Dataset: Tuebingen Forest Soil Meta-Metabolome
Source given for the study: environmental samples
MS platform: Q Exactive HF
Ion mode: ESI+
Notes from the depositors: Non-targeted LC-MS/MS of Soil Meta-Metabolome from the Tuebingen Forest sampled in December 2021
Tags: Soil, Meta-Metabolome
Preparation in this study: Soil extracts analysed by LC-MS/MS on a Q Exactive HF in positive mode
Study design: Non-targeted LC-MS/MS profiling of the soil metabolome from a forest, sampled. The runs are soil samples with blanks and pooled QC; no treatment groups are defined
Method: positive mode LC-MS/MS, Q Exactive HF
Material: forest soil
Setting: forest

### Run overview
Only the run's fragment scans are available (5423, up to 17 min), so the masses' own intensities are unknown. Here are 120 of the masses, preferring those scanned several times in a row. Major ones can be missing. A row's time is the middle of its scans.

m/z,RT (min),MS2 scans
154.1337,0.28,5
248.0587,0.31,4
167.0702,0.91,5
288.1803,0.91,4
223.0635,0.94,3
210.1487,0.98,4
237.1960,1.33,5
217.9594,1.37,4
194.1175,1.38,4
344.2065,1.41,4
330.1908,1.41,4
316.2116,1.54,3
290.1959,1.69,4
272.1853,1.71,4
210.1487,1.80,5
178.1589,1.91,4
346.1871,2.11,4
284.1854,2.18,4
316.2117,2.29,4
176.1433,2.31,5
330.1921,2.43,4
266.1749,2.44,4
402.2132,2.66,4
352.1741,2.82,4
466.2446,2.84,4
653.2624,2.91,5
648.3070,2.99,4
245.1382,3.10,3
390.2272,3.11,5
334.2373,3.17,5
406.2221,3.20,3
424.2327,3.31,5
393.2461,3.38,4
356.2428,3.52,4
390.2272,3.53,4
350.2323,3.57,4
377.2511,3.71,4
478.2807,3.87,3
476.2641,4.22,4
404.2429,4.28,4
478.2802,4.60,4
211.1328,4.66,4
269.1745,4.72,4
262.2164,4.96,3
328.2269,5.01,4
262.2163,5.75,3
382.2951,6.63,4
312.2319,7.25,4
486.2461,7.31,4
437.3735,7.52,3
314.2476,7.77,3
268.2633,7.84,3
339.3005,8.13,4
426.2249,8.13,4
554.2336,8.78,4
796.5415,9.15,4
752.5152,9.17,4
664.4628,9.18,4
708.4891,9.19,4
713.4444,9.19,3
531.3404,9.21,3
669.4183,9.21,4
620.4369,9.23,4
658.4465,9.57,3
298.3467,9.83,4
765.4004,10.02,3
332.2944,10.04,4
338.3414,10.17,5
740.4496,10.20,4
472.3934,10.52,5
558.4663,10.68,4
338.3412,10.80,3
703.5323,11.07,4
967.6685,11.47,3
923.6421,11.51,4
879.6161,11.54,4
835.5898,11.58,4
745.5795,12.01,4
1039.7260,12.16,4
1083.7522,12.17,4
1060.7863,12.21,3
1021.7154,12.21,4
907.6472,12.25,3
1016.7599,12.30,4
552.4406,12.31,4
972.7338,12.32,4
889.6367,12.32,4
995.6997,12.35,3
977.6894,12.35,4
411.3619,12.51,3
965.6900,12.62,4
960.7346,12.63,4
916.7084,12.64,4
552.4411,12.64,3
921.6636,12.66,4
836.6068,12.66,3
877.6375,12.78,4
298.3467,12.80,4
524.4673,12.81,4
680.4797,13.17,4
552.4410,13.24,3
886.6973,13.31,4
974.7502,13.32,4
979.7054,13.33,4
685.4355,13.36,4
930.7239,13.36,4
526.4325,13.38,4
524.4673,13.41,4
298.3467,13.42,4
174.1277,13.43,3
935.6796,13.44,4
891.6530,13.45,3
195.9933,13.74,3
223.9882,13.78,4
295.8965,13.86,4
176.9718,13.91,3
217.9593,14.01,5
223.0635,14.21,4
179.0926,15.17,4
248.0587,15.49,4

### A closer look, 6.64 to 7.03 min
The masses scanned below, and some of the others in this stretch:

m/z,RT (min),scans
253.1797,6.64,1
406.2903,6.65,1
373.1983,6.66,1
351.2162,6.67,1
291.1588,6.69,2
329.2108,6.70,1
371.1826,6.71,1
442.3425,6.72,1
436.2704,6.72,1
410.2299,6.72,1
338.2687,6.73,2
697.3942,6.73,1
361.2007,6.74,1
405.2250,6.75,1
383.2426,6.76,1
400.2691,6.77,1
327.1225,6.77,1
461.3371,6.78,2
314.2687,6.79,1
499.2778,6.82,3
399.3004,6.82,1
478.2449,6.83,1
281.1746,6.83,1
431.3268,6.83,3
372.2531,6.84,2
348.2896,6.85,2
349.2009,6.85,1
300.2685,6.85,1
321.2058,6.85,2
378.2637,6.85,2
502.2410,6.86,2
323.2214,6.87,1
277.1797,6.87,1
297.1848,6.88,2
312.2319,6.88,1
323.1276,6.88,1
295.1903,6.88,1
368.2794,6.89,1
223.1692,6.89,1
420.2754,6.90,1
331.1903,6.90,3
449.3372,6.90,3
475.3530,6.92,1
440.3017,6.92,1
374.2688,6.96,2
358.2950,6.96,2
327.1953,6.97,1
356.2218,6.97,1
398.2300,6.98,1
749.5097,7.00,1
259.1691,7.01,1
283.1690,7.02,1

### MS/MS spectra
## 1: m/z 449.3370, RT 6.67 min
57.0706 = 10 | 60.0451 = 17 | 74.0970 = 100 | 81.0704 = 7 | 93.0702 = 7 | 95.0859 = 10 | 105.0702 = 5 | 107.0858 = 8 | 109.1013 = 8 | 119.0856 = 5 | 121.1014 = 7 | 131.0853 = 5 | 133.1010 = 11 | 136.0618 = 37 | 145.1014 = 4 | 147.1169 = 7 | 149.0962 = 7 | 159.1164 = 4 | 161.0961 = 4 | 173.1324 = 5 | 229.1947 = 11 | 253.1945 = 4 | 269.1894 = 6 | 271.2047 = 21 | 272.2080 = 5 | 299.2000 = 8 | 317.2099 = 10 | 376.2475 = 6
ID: Composition C26H45N2O4+; not identified further. This ion alone may not settle the call. Confidence 0.97.
Annotated peaks: 57.0706 C4H9+; 60.0451 C2H6NO+; 74.0970 C4H12N+; 81.0704 C6H9+; 93.0702 C7H9+; 95.0859 C7H11+; 105.0702 C8H9+; 107.0858 C8H11+; 109.1013 C8H13+; 119.0856 C9H11+; 149.0962 C10H13O+; 161.0961 C11H13O+; 229.1947 C17H25+

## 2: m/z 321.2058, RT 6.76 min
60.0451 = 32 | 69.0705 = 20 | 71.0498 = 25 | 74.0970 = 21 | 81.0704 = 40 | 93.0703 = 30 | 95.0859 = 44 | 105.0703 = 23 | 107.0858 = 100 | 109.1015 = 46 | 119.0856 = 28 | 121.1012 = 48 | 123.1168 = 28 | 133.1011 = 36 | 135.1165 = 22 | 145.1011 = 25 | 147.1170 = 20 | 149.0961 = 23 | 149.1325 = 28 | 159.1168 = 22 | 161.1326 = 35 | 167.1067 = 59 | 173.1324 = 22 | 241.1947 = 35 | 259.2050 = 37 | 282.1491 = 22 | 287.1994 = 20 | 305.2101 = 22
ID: C19H29O4+; most likely C19H28O4 as [M+H]+. No structure assigned. Confidence 0.84.
Annotated peaks: 69.0705 C5H9+; 71.0498 C4H7O+; 81.0704 C6H9+; 93.0703 C7H9+; 95.0859 C7H11+; 105.0703 C8H9+; 107.0858 C8H11+; 109.1015 C8H13+; 119.0856 C9H11+; 149.0961 C10H13O+; 149.1325 C11H17+; 161.1326 C12H17+; 167.1067 C10H15O2+; 241.1947 C18H25+; 259.2050 C18H27O+

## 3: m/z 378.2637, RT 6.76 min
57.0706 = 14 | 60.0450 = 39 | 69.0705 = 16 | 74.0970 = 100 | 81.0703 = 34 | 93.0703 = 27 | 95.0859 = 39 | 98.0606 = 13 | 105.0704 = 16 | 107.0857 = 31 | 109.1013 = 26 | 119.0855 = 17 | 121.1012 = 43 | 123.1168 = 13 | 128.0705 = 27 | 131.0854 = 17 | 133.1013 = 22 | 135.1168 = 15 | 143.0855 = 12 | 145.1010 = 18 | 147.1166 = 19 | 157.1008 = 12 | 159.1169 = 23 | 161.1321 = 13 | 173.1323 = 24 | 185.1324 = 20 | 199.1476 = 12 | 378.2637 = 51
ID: Composition C22H36NO4+; not identified further. Confidence 1.00.
Annotated peaks: 57.0706 C4H9+; 60.0450 C2H6NO+; 69.0705 C5H9+; 74.0970 C4H12N+; 81.0703 C6H9+; 93.0703 C7H9+; 95.0859 C7H11+; 98.0606 C5H8NO+; 105.0704 C8H9+; 107.0857 C8H11+; 109.1013 C8H13+; 119.0855 C9H11+; 128.0705 C6H10NO2+; 143.0855 C11H11+; 161.1321 C12H17+; 185.1324 C14H17+; 199.1476 C15H19+; 378.2637 C22H36NO4+ precursor

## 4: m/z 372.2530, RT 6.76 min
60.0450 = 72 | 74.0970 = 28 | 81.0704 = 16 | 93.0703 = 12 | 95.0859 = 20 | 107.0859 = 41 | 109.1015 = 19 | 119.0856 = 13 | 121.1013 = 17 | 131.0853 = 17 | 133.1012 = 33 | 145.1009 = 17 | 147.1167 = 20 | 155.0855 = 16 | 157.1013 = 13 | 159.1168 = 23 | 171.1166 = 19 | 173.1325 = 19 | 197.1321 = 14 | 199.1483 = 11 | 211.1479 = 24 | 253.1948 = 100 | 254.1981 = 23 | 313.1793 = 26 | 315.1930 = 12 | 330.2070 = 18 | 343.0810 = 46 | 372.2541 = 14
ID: C23H34NO3+; most likely C23H33NO3 as [M+H]+. No structure assigned. Confidence 0.81.
Annotated peaks: 60.0450 C2H6NO+; 74.0970 C4H12N+; 81.0704 C6H9+; 93.0703 C7H9+; 95.0859 C7H11+; 107.0859 C8H11+; 109.1015 C8H13+; 119.0856 C9H11+; 155.0855 C12H11+; 197.1321 C15H17+; 199.1483 C15H19+; 211.1479 C16H19+; 253.1948 C19H25+; 313.1793 C20H25O3+; 330.2070 C20H28NO3+; 372.2541 C23H34NO3+ precursor

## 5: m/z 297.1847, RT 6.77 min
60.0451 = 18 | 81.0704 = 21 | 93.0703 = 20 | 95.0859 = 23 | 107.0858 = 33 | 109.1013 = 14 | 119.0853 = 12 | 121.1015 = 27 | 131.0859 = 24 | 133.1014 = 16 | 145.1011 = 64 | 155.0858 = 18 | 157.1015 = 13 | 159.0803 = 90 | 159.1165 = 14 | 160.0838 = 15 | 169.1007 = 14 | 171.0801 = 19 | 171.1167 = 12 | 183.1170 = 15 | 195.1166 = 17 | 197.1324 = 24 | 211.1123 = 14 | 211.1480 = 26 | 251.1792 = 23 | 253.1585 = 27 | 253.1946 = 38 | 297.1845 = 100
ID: Composition C20H25O2+; not identified further. Confidence 1.00.
Annotated peaks: 81.0704 C6H9+; 93.0703 C7H9+; 95.0859 C7H11+; 107.0858 C8H11+; 109.1013 C8H13+; 119.0853 C9H11+; 155.0858 C12H11+; 159.0803 C11H11O+; 169.1007 C13H13+; 171.0801 C12H11O+; 183.1170 C14H15+; 195.1166 C15H15+; 197.1324 C15H17+; 211.1123 C15H15O+; 211.1480 C16H19+; 251.1792 C19H23+; 253.1585 C18H21O+; 253.1946 C19H25+; 297.1845 C20H25O2+ precursor

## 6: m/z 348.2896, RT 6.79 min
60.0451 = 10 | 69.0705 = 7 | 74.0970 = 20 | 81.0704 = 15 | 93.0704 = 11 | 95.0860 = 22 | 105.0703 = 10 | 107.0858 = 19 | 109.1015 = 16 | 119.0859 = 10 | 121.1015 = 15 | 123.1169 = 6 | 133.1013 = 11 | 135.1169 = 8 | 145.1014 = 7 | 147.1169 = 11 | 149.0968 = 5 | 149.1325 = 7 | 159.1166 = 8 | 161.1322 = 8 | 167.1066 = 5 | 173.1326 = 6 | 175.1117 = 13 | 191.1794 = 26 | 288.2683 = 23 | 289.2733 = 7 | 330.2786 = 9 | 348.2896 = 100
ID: Composition C22H38NO2+; not identified further. Confidence 0.96.
Annotated peaks: 60.0451 C2H6NO+; 69.0705 C5H9+; 74.0970 C4H12N+; 81.0704 C6H9+; 93.0704 C7H9+; 95.0860 C7H11+; 105.0703 C8H9+; 107.0858 C8H11+; 109.1015 C8H13+; 119.0859 C9H11+; 149.0968 C10H13O+; 149.1325 C11H17+; 161.1322 C12H17+; 167.1066 C10H15O2+; 175.1117 C12H15O+; 191.1794 C14H23+; 288.2683 C20H34N+; 330.2786 C22H36NO+; 348.2896 C22H38NO2+ precursor

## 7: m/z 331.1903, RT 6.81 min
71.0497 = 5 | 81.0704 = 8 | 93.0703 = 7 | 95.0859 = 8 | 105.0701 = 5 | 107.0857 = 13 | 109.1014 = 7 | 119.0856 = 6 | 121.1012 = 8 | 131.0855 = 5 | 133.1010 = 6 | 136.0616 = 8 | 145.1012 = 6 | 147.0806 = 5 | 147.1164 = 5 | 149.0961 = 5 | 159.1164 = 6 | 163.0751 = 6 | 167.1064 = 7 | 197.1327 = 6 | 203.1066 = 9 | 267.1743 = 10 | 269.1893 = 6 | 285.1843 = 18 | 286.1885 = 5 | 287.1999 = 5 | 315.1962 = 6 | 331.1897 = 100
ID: C20H27O4+; most likely C20H26O4 as [M+H]+. No structure assigned. Confidence 0.84.
Annotated peaks: 71.0497 C4H7O+; 81.0704 C6H9+; 93.0703 C7H9+; 95.0859 C7H11+; 105.0701 C8H9+; 107.0857 C8H11+; 109.1014 C8H13+; 119.0856 C9H11+; 147.0806 C10H11O+; 149.0961 C10H13O+; 163.0751 C10H11O2+; 167.1064 C10H15O2+; 197.1327 C15H17+; 203.1066 C13H15O2+; 267.1743 C19H23O+; 269.1893 C19H25O+; 285.1843 C19H25O2+; 331.1897 C20H27O4+ precursor

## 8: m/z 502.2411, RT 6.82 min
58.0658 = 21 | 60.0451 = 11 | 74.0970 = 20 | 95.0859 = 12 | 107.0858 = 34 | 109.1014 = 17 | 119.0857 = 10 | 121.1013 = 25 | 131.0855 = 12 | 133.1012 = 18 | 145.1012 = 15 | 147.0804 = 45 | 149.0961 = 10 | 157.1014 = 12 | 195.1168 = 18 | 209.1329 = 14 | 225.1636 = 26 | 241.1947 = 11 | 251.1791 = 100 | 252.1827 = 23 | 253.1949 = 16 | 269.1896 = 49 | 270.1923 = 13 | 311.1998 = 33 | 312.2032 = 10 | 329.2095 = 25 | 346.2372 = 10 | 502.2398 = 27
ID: Formula C26H30F3N5O2 ([M+H]+), rings plus double bonds: 13. No structure assigned.
Annotated peaks: 58.0658 C3H8N+; 60.0451 C2H6NO+; 74.0970 C4H12N+; 95.0859 C7H11+; 107.0858 C8H11+; 109.1014 C8H13+; 119.0857 C9H11+; 147.0804 C10H11O+; 149.0961 C10H13O+; 195.1168 C15H15+; 209.1329 C16H17+; 225.1636 C17H21+; 241.1947 C18H25+; 251.1791 C19H23+; 253.1949 C19H25+; 269.1896 C19H25O+; 346.2372 C19H30N4O2+•; 502.2398 C26H31F3N5O2+ precursor

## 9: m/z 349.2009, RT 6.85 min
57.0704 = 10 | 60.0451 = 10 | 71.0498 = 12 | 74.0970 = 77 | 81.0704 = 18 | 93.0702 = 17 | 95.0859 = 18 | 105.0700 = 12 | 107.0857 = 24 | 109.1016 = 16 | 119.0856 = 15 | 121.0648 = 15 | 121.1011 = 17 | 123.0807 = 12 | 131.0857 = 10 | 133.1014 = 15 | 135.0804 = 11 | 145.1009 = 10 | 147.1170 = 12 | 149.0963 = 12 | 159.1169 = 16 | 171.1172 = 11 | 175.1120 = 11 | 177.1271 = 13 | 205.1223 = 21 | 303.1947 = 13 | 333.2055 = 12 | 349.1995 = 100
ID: C20H29O5+; most likely C20H28O5 as [M+H]+. No structure assigned. Confidence 0.82.
Annotated peaks: 57.0704 C4H9+; 71.0498 C4H7O+; 81.0704 C6H9+; 93.0702 C7H9+; 95.0859 C7H11+; 105.0700 C8H9+; 107.0857 C8H11+; 109.1016 C8H13+; 119.0856 C9H11+; 121.0648 C8H9O+; 123.0807 C8H11O+; 135.0804 C9H11O+; 149.0963 C10H13O+; 175.1120 C12H15O+; 177.1271 C12H17O+; 205.1223 C13H17O2+; 349.1995 C20H29O5+ precursor

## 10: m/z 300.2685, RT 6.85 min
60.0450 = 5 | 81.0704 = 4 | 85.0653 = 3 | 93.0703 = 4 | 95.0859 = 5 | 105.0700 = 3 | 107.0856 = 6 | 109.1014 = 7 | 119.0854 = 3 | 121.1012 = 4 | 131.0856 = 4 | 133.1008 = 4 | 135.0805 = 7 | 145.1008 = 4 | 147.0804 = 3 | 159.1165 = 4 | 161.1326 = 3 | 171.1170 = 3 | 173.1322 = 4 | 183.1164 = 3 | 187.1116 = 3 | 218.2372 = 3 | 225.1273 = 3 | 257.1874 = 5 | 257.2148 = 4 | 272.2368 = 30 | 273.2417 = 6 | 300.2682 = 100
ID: Ion formula probably C21H34N+. Confidence 0.58.
Annotated peaks: 81.0704 C6H9+; 93.0703 C7H9+; 95.0859 C7H11+; 105.0700 C8H9+; 107.0856 C8H11+; 109.1014 C8H13+; 119.0854 C9H11+; 161.1326 C12H17+; 257.2148 C18H27N+•; 272.2368 C19H30N+; 300.2682 C21H34N+ precursor

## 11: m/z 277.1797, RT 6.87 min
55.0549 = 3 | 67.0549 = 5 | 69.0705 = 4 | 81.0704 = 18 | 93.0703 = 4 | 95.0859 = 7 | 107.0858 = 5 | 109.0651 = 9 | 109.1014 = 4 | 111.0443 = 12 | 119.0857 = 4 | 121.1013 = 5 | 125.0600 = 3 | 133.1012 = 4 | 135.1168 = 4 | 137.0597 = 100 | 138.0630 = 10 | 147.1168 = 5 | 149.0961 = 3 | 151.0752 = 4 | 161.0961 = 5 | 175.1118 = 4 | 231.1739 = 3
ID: Composition C17H25O3+; not identified further. Confidence 1.00.
Annotated peaks: 67.0549 C5H7+; 69.0705 C5H9+; 81.0704 C6H9+; 93.0703 C7H9+; 95.0859 C7H11+; 107.0858 C8H11+; 109.0651 C7H9O+; 109.1014 C8H13+; 111.0443 C6H7O2+; 137.0597 C8H9O2+; 161.0961 C11H13O+; 175.1118 C12H15O+

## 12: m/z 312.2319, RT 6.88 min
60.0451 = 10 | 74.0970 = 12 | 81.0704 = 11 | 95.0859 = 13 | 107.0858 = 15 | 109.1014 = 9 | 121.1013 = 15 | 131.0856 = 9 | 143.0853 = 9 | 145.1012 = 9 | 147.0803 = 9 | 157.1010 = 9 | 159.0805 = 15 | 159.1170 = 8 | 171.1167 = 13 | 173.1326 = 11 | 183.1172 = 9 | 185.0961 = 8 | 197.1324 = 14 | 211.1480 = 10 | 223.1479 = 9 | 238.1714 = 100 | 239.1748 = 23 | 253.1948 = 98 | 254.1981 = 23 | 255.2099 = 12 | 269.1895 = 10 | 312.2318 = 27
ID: Composition C21H30NO+; not identified further. Possibly formed in the source. Confidence 0.94.
Annotated peaks: 60.0451 C2H6NO+; 74.0970 C4H12N+; 81.0704 C6H9+; 95.0859 C7H11+; 107.0858 C8H11+; 109.1014 C8H13+; 143.0853 C11H11+; 147.0803 C10H11O+; 159.0805 C11H11O+; 183.1172 C14H15+; 185.0961 C13H13O+; 197.1324 C15H17+; 211.1480 C16H19+; 223.1479 C17H19+; 238.1714 C18H22+•; 253.1948 C19H25+; 269.1895 C19H25O+; 312.2318 C21H30NO+ precursor

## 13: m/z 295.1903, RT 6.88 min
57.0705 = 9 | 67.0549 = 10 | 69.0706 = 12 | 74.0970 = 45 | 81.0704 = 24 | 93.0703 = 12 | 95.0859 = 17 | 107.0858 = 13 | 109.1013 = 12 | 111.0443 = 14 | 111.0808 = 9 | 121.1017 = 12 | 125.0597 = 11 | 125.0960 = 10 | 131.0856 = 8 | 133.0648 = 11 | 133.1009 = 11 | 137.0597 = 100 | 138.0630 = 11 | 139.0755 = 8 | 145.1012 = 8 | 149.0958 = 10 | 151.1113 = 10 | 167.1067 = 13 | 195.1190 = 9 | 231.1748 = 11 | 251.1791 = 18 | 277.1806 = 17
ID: C17H27O4+; most likely C17H26O4 as [M+H]+. No structure assigned. Confidence 0.85.
Chance of each structure for C17H26O4 [M+H]+: 6-Gingerol, CCCCCC(O)CC(=O)CCc1ccc(O)c(OC)c1: 43%; Nordihydrocapsiate, COc1cc(COC(=O)CCCCCC(C)C)ccc1O: 7%; 10-(4-hydroxy-3-methoxyphenyl)decanoic acid, COc1cc(CCCCCCCCCC(=O)O)ccc1O: 6%; (4-hydroxy-3-methoxyphenyl)methyl nonanoate, CCCCCCCCC(=O)OCc1ccc(O)c(OC)c1: 3%; something else: 41%
Annotated peaks: 57.0705 C4H9+; 67.0549 C5H7+; 69.0706 C5H9+; 81.0704 C6H9+; 93.0703 C7H9+; 95.0859 C7H11+; 107.0858 C8H11+; 109.1013 C8H13+; 111.0443 C6H7O2+; 111.0808 C7H11O+; 125.0597 C7H9O2+; 125.0960 C8H13O+; 133.0648 C9H9O+; 137.0597 C8H9O2+; 139.0755 C8H11O2+; 149.0958 C10H13O+; 151.1113 C10H15O+; 167.1067 C10H15O2+; 231.1748 C16H23O+; 277.1806 C17H25O3+

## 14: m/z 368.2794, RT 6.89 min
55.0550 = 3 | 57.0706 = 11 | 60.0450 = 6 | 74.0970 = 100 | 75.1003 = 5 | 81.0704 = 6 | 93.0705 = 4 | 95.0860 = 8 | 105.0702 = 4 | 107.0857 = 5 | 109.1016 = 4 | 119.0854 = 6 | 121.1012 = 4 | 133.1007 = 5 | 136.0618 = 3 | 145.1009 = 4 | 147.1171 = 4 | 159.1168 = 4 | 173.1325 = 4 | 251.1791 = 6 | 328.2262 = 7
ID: Composition C21H38NO4+; not identified further. Confidence 1.00.
Annotated peaks: 57.0706 C4H9+; 81.0704 C6H9+; 95.0860 C7H11+; 105.0702 C8H9+; 107.0857 C8H11+; 119.0854 C9H11+; 251.1791 C19H23+

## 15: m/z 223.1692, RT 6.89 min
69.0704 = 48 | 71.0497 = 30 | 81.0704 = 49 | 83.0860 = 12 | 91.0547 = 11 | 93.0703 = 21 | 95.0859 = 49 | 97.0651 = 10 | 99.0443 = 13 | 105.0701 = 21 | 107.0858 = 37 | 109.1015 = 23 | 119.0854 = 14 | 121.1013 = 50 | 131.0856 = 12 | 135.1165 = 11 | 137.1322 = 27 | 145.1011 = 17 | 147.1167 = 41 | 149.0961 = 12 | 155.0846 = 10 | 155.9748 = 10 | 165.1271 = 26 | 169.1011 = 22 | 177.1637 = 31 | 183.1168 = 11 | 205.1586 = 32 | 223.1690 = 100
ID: Composition C14H23O2+; not identified further. Confidence 1.00.
Annotated peaks: 69.0704 C5H9+; 71.0497 C4H7O+; 81.0704 C6H9+; 83.0860 C6H11+; 91.0547 C7H7+; 93.0703 C7H9+; 95.0859 C7H11+; 97.0651 C6H9O+; 99.0443 C5H7O2+; 105.0701 C8H9+; 107.0858 C8H11+; 109.1015 C8H13+; 119.0854 C9H11+; 137.1322 C10H17+; 149.0961 C10H13O+; 165.1271 C11H17O+; 177.1637 C13H21+; 205.1586 C14H21O+; 223.1690 C14H23O2+ precursor

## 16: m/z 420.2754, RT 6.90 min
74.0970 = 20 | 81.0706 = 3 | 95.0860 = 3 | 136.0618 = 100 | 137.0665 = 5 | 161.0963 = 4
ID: Low-mass fragments fit 74.0970 C4H12N+.

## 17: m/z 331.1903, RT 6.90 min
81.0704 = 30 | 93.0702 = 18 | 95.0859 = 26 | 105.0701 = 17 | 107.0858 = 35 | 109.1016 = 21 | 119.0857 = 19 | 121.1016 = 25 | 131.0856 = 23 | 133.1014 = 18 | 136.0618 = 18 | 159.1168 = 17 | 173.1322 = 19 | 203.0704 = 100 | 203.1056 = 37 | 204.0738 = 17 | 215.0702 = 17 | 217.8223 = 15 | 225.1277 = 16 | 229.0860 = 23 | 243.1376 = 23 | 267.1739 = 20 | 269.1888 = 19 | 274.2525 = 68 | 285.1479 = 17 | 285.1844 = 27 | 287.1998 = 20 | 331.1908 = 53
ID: C20H27O4+; most likely C20H26O4 as [M+H]+. No structure assigned. Confidence 0.71.
Annotated peaks: 81.0704 C6H9+; 93.0702 C7H9+; 95.0859 C7H11+; 105.0701 C8H9+; 107.0858 C8H11+; 109.1016 C8H13+; 119.0857 C9H11+; 203.0704 C12H11O3+; 215.0702 C13H11O3+; 225.1277 C16H17O+; 229.0860 C14H13O3+; 243.1376 C16H19O2+; 267.1739 C19H23O+; 285.1479 C18H21O3+; 285.1844 C19H25O2+; 331.1908 C20H27O4+ precursor

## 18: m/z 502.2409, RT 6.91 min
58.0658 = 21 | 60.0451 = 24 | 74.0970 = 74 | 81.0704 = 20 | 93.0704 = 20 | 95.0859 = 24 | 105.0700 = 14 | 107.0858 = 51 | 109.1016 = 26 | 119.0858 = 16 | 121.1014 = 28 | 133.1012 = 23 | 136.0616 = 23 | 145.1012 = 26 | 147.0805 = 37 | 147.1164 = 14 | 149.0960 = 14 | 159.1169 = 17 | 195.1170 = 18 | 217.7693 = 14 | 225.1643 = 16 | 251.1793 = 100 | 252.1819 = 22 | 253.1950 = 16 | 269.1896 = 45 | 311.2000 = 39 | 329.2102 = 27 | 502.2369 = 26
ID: Low-mass fragments fit 149.0960 C10H13O+, 119.0858 C9H11+, 109.1016 C8H13+, 107.0858 C8H11+, 105.0700 C8H9+, 95.0859 C7H11+, 93.0704 C7H9+, 81.0704 C6H9+.

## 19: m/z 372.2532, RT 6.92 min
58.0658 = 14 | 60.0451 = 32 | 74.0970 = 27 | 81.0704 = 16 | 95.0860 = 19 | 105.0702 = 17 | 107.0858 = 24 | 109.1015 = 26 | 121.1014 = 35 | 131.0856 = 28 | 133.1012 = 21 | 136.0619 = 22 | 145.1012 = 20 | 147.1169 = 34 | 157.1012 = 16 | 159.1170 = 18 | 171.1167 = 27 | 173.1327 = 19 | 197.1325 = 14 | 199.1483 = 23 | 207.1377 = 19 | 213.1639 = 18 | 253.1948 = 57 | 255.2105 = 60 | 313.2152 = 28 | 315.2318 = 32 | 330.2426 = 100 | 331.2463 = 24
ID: Ion formula probably C23H34NO3+. Confidence 0.60.
Chance of each structure for C23H33NO3 [M+H]+: CC(=O)OC1CCC2(C)C(=CCC3C2CCC2(C)C(C(C)=NO)=CCC32)C1: 15%; CC(=O)OC1CCC2(C)C(=CCC3C2CCC2(C)C3CC3ON=C(C)C32)C1: 13%; CC(=O)C12N=C(C)OC1CC1C3CC=C4CC(O)CCC4(C)C3CCC12C: 7%; CC(=O)NC1=CCC2C3CC=C4CC(OC(C)=O)CCC4(C)C3CCC12C: 3%; something else: 62%
Annotated peaks: 58.0658 C3H8N+; 60.0451 C2H6NO+; 74.0970 C4H12N+; 81.0704 C6H9+; 95.0860 C7H11+; 105.0702 C8H9+; 107.0858 C8H11+; 109.1015 C8H13+; 197.1325 C15H17+; 199.1483 C15H19+; 207.1377 C13H19O2+; 213.1639 C16H21+; 253.1948 C19H25+; 255.2105 C19H27+; 315.2318 C21H31O2+; 330.2426 C21H32NO2+

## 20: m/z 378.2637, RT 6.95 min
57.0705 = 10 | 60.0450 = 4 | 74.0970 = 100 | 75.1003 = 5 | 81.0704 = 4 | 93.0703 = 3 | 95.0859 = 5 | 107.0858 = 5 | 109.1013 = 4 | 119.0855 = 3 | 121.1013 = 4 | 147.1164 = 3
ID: Composition C22H36NO4+; not identified further. Confidence 1.00.
Annotated peaks: 57.0705 C4H9+; 74.0970 C4H12N+; 95.0859 C7H11+; 107.0858 C8H11+

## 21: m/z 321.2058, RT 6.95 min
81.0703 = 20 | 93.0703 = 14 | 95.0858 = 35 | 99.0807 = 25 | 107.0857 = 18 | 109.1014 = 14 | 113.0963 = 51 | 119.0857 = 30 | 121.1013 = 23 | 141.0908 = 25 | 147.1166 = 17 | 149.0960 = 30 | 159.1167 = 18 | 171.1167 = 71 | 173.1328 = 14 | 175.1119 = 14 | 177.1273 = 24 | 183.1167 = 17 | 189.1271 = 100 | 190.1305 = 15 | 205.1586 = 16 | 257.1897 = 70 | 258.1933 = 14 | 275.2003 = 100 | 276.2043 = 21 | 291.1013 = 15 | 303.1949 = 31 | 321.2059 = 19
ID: C19H29O4+; most likely C19H28O4 as [M+H]+. No structure assigned. Confidence 0.87.
Annotated peaks: 81.0703 C6H9+; 93.0703 C7H9+; 95.0858 C7H11+; 99.0807 C6H11O+; 107.0857 C8H11+; 109.1014 C8H13+; 113.0963 C7H13O+; 119.0857 C9H11+; 141.0908 C8H13O2+; 149.0960 C10H13O+; 175.1119 C12H15O+; 177.1273 C12H17O+; 189.1271 C13H17O+; 205.1586 C14H21O+; 257.1897 C18H25O+; 275.2003 C18H27O2+; 303.1949 C19H27O3+; 321.2059 C19H29O4+ precursor

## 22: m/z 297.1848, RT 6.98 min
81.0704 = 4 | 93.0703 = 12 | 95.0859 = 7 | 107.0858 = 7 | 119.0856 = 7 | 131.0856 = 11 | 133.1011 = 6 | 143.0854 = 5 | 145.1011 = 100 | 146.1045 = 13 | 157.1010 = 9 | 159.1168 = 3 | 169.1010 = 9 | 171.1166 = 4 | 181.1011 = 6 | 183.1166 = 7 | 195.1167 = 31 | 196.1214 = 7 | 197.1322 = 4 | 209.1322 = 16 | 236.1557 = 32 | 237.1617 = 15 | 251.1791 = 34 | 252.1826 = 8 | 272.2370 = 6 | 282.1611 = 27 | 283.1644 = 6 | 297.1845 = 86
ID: Composition C20H25O2+; not identified further. Confidence 1.00.
Annotated peaks: 81.0704 C6H9+; 93.0703 C7H9+; 95.0859 C7H11+; 107.0858 C8H11+; 119.0856 C9H11+; 143.0854 C11H11+; 169.1010 C13H13+; 181.1011 C14H13+; 183.1166 C14H15+; 195.1167 C15H15+; 197.1322 C15H17+; 209.1322 C16H17+; 236.1557 C18H20+•; 251.1791 C19H23+; 282.1611 C19H22O2+•; 297.1845 C20H25O2+ precursor

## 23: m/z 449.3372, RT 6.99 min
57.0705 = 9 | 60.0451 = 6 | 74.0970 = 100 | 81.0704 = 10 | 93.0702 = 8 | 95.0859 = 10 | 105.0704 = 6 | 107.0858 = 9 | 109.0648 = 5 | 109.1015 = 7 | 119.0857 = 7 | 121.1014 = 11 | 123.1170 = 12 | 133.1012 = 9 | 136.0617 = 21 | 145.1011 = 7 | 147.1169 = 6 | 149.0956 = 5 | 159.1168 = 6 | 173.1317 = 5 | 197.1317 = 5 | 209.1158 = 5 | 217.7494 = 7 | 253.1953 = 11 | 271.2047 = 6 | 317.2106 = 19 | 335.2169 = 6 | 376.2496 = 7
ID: Composition C26H45N2O4+; not identified further. This ion alone may not settle the call. Confidence 0.93.
Annotated peaks: 57.0705 C4H9+; 60.0451 C2H6NO+; 74.0970 C4H12N+; 81.0704 C6H9+; 93.0702 C7H9+; 95.0859 C7H11+; 105.0704 C8H9+; 107.0858 C8H11+; 109.0648 C7H9O+; 109.1015 C8H13+; 119.0857 C9H11+; 149.0956 C10H13O+; 317.2106 C20H29O3+; 376.2496 C22H34NO4+

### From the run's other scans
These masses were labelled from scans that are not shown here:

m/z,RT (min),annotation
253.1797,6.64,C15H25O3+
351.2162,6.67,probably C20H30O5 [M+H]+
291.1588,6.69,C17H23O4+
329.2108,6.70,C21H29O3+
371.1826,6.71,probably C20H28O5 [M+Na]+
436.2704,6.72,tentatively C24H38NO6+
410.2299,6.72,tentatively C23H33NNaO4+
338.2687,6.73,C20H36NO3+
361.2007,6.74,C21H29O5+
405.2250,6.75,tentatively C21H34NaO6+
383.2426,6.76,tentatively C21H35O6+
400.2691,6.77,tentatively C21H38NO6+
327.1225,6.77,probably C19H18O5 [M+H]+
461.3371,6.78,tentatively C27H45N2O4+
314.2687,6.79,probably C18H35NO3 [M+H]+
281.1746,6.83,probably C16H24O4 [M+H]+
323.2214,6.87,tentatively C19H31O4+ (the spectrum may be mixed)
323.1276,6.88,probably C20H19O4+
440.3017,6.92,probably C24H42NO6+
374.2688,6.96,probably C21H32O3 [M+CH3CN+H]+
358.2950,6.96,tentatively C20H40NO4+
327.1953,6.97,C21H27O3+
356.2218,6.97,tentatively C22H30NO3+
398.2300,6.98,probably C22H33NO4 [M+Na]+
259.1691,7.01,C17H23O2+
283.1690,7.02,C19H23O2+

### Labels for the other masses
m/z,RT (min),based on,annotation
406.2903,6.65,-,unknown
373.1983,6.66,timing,probably [M+Na]+ of the molecule that gives 351.2162 (C20H30O5)
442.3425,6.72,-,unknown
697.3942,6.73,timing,probably [2M+H]+ of the molecule that gives 371.1826 (C20H28O5)
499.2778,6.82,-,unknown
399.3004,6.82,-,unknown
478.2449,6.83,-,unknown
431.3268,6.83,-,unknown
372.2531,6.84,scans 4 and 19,probably C23H33NO3 [M+H]+
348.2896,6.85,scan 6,C22H38NO2+
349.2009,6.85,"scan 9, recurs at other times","probably C20H28O5 [M+H]+ (perhaps background, or a peak's tail)"
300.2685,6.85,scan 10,tentatively C21H34N+
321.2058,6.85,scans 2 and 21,probably C19H28O4 [M+H]+
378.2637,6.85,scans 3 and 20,C22H36NO4+
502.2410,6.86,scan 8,probably C26H30F3N5O2 [M+H]+
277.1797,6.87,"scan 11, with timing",probably [M+H-H2O]+ of the molecule that gives 295.1903 (C17H26O4)
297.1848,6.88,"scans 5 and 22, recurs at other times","C20H25O2+ (perhaps background, or a peak's tail)"
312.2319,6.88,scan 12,C21H30NO+
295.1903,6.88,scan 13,probably C17H26O4 [M+H]+
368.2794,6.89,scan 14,C21H38NO4+
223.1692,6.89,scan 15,C14H23O2+
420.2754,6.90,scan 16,unknown
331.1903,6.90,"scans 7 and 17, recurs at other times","probably C20H26O4 [M+H]+ (perhaps background, or a peak's tail)"
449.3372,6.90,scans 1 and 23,probably C26H45N2O4+
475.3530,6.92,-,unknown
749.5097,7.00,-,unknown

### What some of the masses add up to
- At 6.67 min, 2 masses probably come from one molecule, C20H30O5: 351.2162 [M+H]+ and 373.1983 [M+Na]+.
- At 6.71 min, 2 masses probably come from one molecule, C20H28O5: 371.1826 [M+Na]+ and 697.3942 [2M+H]+.
- At 6.88 min, 2 masses probably come from one molecule, C17H26O4: 295.1903 [M+H]+ and 277.1797 [M+H-H2O]+.